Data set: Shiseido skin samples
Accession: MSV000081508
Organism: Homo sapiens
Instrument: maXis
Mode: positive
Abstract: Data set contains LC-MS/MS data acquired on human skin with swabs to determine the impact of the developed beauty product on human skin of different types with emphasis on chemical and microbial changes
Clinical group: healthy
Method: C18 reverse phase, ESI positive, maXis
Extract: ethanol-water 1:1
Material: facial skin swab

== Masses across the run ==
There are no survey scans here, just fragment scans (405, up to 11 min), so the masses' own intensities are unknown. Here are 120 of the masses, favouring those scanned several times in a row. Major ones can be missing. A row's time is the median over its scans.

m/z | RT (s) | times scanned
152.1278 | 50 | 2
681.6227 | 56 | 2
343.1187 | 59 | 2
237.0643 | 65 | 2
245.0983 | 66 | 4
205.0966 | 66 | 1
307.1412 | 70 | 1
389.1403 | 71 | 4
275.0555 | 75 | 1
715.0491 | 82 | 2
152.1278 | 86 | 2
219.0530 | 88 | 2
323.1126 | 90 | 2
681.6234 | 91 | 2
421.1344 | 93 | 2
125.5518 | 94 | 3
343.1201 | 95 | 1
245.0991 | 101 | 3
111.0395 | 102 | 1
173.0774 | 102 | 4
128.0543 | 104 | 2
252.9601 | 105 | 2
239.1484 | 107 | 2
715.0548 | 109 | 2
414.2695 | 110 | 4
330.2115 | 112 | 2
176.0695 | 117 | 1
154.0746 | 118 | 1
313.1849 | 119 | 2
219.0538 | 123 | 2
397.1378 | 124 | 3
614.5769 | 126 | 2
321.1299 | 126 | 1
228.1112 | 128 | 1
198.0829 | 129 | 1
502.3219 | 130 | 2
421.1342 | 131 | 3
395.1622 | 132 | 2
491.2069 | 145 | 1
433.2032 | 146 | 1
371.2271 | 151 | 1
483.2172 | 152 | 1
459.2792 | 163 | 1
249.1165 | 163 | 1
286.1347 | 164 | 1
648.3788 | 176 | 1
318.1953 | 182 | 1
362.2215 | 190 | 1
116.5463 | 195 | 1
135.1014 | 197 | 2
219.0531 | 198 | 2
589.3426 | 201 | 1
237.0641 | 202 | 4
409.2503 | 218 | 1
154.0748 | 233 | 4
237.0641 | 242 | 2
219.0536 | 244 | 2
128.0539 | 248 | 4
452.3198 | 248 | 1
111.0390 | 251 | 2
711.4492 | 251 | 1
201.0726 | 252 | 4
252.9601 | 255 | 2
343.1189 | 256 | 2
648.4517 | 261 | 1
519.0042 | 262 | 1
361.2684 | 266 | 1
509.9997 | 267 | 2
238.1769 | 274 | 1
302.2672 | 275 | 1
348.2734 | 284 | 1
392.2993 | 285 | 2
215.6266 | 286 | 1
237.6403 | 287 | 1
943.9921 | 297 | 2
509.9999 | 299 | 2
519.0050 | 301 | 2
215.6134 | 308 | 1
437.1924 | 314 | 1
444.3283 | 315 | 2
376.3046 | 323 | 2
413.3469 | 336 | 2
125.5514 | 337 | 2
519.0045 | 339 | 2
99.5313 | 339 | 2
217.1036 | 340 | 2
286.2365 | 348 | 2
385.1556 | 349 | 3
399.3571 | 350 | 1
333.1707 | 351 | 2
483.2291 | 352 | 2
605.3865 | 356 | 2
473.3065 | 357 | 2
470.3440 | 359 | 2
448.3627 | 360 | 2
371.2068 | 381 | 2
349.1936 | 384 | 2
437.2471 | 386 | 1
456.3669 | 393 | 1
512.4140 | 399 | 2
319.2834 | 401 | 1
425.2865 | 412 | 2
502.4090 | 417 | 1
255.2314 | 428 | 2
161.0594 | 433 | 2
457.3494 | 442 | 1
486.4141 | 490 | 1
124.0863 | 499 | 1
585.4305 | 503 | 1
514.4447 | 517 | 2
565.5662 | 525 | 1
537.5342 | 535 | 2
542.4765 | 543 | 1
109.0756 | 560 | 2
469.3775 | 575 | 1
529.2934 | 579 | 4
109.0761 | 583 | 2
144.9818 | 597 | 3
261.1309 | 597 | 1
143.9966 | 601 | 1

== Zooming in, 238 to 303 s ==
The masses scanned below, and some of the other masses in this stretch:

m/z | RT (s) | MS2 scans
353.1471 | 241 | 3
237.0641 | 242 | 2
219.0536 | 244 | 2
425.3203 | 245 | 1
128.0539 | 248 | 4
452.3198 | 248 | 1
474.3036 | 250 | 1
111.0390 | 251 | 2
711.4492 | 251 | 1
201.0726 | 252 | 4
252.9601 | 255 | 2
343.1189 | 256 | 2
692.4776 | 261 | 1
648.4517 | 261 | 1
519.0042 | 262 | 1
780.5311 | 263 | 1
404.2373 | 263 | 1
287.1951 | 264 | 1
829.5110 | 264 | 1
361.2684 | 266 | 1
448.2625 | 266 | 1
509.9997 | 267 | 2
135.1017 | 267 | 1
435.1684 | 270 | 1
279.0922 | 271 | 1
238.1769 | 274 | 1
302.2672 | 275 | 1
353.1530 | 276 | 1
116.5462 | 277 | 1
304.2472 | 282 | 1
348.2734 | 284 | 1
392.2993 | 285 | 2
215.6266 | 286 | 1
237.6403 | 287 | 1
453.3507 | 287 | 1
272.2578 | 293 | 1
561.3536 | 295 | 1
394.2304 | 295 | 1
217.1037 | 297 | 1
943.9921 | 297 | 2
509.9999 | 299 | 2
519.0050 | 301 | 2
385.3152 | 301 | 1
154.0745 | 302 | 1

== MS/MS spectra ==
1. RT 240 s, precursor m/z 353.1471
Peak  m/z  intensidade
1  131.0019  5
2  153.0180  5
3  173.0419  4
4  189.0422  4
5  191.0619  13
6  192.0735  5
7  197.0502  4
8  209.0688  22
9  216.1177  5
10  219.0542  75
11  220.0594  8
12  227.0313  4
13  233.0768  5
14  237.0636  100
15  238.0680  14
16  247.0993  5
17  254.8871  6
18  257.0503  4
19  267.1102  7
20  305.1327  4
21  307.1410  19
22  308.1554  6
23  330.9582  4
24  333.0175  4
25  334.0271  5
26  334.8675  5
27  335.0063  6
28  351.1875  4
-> Tentative composition C20H21N2O4+. (p = 0.71).
Fragment ions: 153.0180 = C7H5O4+; 191.0619 = C13H7N2+; 237.0636 = C14H9N2O2+; 267.1102 = C16H15N2O2+ loss of C4H6O2; 307.1410 = C19H19N2O2+ loss of CH2O2

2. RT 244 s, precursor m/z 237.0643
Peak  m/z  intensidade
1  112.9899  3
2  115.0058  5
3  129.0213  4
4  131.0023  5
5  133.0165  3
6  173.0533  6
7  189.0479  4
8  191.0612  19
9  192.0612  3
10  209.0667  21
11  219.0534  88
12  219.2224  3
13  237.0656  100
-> Likely metal adduct ion. This scan alone may not settle the call. (p = 0.85)

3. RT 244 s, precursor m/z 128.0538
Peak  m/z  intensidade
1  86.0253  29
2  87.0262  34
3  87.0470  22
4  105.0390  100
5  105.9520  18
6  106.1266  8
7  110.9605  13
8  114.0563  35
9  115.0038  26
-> No annotation.

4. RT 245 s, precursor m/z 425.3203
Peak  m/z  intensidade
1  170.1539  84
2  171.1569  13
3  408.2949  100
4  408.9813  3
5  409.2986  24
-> Mass differences fit NH3 to 408.2949. Ranked ion formulas (unconfirmed): C24H45N2O2S+ 0.18.

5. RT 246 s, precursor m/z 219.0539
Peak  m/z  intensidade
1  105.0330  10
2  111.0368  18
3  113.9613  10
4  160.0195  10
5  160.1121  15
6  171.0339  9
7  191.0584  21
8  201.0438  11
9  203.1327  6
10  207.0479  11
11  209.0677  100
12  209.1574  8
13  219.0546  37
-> Mass differences fit H2O to 201.0438, CO to 191.0584.

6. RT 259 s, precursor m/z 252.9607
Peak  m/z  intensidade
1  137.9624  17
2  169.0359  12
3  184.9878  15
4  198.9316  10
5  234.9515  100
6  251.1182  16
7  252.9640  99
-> Likely inorganic or metal-containing ion. This scan alone may not settle the call. (p = 0.77)

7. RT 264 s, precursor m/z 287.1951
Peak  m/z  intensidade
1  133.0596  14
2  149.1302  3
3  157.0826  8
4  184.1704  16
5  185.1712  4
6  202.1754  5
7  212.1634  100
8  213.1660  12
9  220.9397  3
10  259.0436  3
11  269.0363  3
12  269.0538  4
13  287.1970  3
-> Mass differences fit C2H5NO2 to 212.1634. Ranked ion formulas (unconfirmed): C14H27N2O4+ 0.12.

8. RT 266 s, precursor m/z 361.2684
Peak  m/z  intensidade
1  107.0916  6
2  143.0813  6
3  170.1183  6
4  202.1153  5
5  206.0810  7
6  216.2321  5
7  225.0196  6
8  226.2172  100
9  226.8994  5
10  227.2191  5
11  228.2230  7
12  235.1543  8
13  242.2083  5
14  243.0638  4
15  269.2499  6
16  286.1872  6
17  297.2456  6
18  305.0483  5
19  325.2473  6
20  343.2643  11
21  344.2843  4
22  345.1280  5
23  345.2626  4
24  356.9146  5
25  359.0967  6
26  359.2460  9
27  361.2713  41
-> C18H37N2O5+; most likely C18H36N2O5 as [M+H]+. No structure assigned. This scan alone may not settle the call. (p = 0.73).
Fragment ions: 143.0813 = C6H11N2O2+; 170.1183 = C9H16NO2+; 216.2321 = C13H30NO+; 226.2172 = C14H28NO+; 235.1543 = C11H23O5+; 269.2499 = C17H33O2+ loss of CH4N2O3; 325.2473 = C18H33N2O3+ loss of 2 H2O; 361.2713 = precursor
Structure candidates for C18H36N2O5 [M+H]+, most likely first: CCCCCCCCCCCC(=O)NCCN(CC(=O)O)C(O)CO (0.36); something else (0.64)

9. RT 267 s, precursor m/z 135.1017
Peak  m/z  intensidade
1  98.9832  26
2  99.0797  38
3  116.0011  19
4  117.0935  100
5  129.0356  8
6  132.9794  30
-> C6H15O3+; most likely C6H14O3 as [M+H]+. No structure assigned.

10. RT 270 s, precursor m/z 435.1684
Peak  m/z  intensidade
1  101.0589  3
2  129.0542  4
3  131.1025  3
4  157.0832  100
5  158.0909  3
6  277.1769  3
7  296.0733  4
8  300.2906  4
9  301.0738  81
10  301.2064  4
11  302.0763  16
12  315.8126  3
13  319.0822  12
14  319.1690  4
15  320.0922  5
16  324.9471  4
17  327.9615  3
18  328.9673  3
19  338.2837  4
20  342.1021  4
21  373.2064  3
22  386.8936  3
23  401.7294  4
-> Ranked ion formulas (unconfirmed): C23H23N4O5+ 0.09.

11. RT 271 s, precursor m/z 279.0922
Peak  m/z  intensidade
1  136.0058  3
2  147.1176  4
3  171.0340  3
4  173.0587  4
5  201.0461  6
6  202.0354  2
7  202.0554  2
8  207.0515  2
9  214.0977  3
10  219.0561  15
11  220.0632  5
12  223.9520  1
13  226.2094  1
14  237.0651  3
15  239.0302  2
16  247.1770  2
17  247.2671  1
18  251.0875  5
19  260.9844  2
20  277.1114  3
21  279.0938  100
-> Tentative composition C18H16OP+.

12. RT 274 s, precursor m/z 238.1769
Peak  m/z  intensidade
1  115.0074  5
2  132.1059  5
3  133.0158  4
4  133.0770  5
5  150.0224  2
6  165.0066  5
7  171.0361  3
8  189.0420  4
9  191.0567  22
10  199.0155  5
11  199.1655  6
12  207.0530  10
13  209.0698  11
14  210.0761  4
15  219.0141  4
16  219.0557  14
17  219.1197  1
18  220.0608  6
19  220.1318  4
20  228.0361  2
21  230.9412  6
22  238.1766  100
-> Tentative composition C12H25NNaO2+. Another ion of the same compound would help confirm this.

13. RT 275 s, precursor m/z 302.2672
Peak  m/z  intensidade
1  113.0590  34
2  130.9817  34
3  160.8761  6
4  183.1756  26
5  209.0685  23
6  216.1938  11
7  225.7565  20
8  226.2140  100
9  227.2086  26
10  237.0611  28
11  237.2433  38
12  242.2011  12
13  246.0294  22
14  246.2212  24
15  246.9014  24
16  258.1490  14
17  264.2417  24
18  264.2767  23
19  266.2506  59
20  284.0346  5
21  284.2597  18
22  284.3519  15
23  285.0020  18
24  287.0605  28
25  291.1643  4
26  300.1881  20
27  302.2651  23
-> Tentative composition C17H36NO3+. This scan alone may not settle the call.

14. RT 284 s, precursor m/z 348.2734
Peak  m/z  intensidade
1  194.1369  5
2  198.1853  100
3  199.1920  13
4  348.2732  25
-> Ranked ion formulas (unconfirmed): C18H38NO5+ 0.39.

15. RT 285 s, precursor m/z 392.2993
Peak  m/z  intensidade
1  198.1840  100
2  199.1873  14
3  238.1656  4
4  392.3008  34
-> C20H42NO6+; most likely C20H41NO6 as [M+H]+. No structure assigned. (p = 0.82).
Fragment ions: 198.1840 = C12H24NO+; 392.3008 = precursor
Structure candidates for C20H41NO6 [M+H]+, most likely first: CCCCCCCCCC(=O)NCCOCCOCCOCCOCCO (in silico) (0.23); something else (0.77)

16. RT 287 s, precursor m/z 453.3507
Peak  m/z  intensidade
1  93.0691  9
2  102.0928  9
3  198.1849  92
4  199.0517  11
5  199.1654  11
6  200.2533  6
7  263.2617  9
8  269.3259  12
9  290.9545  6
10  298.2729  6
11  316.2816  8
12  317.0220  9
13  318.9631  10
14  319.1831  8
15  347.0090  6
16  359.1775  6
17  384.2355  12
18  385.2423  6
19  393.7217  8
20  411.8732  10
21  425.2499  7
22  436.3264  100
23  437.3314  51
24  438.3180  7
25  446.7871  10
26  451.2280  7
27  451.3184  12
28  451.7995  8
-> Mass differences fit NH3 to 436.3264. Ranked ion formulas (unconfirmed): C29H45N2O2+ 0.34.

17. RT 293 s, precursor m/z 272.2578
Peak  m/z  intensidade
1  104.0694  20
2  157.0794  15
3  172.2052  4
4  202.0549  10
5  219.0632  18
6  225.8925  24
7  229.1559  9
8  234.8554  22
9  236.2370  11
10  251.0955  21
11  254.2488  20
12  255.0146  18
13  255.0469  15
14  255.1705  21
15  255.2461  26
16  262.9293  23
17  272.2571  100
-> Tentative composition C16H34NO2+.

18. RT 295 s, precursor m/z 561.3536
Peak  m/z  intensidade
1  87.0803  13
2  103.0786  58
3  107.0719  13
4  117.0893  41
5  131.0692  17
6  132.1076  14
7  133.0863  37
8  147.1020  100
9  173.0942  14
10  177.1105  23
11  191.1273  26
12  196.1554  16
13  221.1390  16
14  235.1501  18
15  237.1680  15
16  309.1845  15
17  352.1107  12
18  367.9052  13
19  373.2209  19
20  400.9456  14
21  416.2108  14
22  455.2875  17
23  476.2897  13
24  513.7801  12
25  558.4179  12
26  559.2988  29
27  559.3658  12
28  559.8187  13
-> C25H53O13+; most likely C25H52O13 as [M+H]+. No structure assigned. This scan alone may not settle the call. (p = 0.80).
Fragment ions: 87.0803 = C5H11O+; 107.0719 = C4H11O3+; 117.0893 = C6H13O2+; 131.0692 = C6H11O3+; 133.0863 = C6H13O3+; 147.1020 = C7H15O3+; 173.0942 = C12H13O+; 177.1105 = C8H17O4+; 191.1273 = C9H19O4+; 221.1390 = C10H21O5+; 235.1501 = C18H19+; 237.1680 = C11H25O5+; 455.2875 = C21H43O10+
Structure candidates for C25H52O13 [M+H]+, most likely first: COCCOCCOCCOCCOCCOCCOCCOCCOCCOCCOCCOCCO (0.35); something else (0.65)

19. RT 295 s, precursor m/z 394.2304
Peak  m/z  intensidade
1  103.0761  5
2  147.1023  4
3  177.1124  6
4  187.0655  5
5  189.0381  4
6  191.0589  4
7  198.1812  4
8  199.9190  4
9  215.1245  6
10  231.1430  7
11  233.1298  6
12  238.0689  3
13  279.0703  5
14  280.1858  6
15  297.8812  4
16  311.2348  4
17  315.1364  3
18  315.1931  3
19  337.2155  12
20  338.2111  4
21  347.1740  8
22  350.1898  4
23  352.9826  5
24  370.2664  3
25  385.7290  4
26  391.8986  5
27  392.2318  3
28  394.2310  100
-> Tentatively CCCCCCCCCCCC(=O)NCC(=O)NCC(=O)NCC(=O)O or a related isomer (C18H33N3O5, [M+Na]+). Another ion of the same compound would help confirm this. (p = 0.67).
Fragment ions: 103.0761 = C5H11O2+; 147.1023 = C7H15O3+; 215.1245 = C9H20NaO4+; 238.0689 = C9H13NNaO5+; 311.2348 = C17H31N2O3+ loss of CH2NNaO2; 337.2155 = C18H29N2O4+; 338.2111 = C17H28N3O4+; 394.2310 = precursor

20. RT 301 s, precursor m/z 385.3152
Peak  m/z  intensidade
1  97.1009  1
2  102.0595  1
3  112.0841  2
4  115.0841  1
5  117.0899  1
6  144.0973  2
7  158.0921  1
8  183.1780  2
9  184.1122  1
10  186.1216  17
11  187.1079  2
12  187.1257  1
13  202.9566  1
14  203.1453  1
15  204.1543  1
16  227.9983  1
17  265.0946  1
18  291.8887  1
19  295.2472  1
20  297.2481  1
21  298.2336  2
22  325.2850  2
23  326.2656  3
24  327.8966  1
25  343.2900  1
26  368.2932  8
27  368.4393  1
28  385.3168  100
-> Tentative composition C20H41N4O3+. This scan alone may not settle the call.

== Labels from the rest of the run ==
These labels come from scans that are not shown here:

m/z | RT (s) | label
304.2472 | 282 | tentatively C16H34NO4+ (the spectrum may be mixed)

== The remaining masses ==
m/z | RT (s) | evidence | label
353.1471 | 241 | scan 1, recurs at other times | tentatively C20H21N2O4+ (perhaps background, or a peak's tail)
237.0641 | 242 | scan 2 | probably a metal adduct ion
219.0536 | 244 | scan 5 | not assigned
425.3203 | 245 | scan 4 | not assigned
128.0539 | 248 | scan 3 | not assigned
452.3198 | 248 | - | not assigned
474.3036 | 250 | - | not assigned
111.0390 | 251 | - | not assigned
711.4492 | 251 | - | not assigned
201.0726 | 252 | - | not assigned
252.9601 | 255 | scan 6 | probably an inorganic or metal-containing ion
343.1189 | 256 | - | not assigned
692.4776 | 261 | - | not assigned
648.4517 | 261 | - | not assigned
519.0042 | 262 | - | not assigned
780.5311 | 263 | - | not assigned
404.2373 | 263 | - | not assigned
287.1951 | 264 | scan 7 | not assigned
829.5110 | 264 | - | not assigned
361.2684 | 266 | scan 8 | probably C18H36N2O5 [M+H]+
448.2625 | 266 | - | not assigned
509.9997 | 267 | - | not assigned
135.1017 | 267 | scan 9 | probably C6H14O3 [M+H]+
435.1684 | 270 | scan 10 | not assigned
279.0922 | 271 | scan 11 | tentatively C18H16OP+
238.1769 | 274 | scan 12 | tentatively C12H25NNaO2+
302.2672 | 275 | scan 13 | tentatively C17H36NO3+
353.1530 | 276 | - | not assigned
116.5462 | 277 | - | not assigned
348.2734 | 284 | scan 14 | not assigned
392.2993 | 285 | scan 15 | probably C20H41NO6 [M+H]+
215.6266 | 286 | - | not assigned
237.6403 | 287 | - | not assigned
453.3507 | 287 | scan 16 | not assigned
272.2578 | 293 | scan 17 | tentatively C16H34NO2+
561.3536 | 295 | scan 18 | probably C25H52O13 [M+H]+
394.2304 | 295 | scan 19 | tentatively CCCCCCCCCCCC(=O)NCC(=O)NCC(=O)NCC(=O)O or an isomer, C18H33N3O5 [M+Na]+
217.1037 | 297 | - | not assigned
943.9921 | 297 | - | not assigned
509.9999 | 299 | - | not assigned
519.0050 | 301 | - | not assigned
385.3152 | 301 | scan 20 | tentatively C20H41N4O3+
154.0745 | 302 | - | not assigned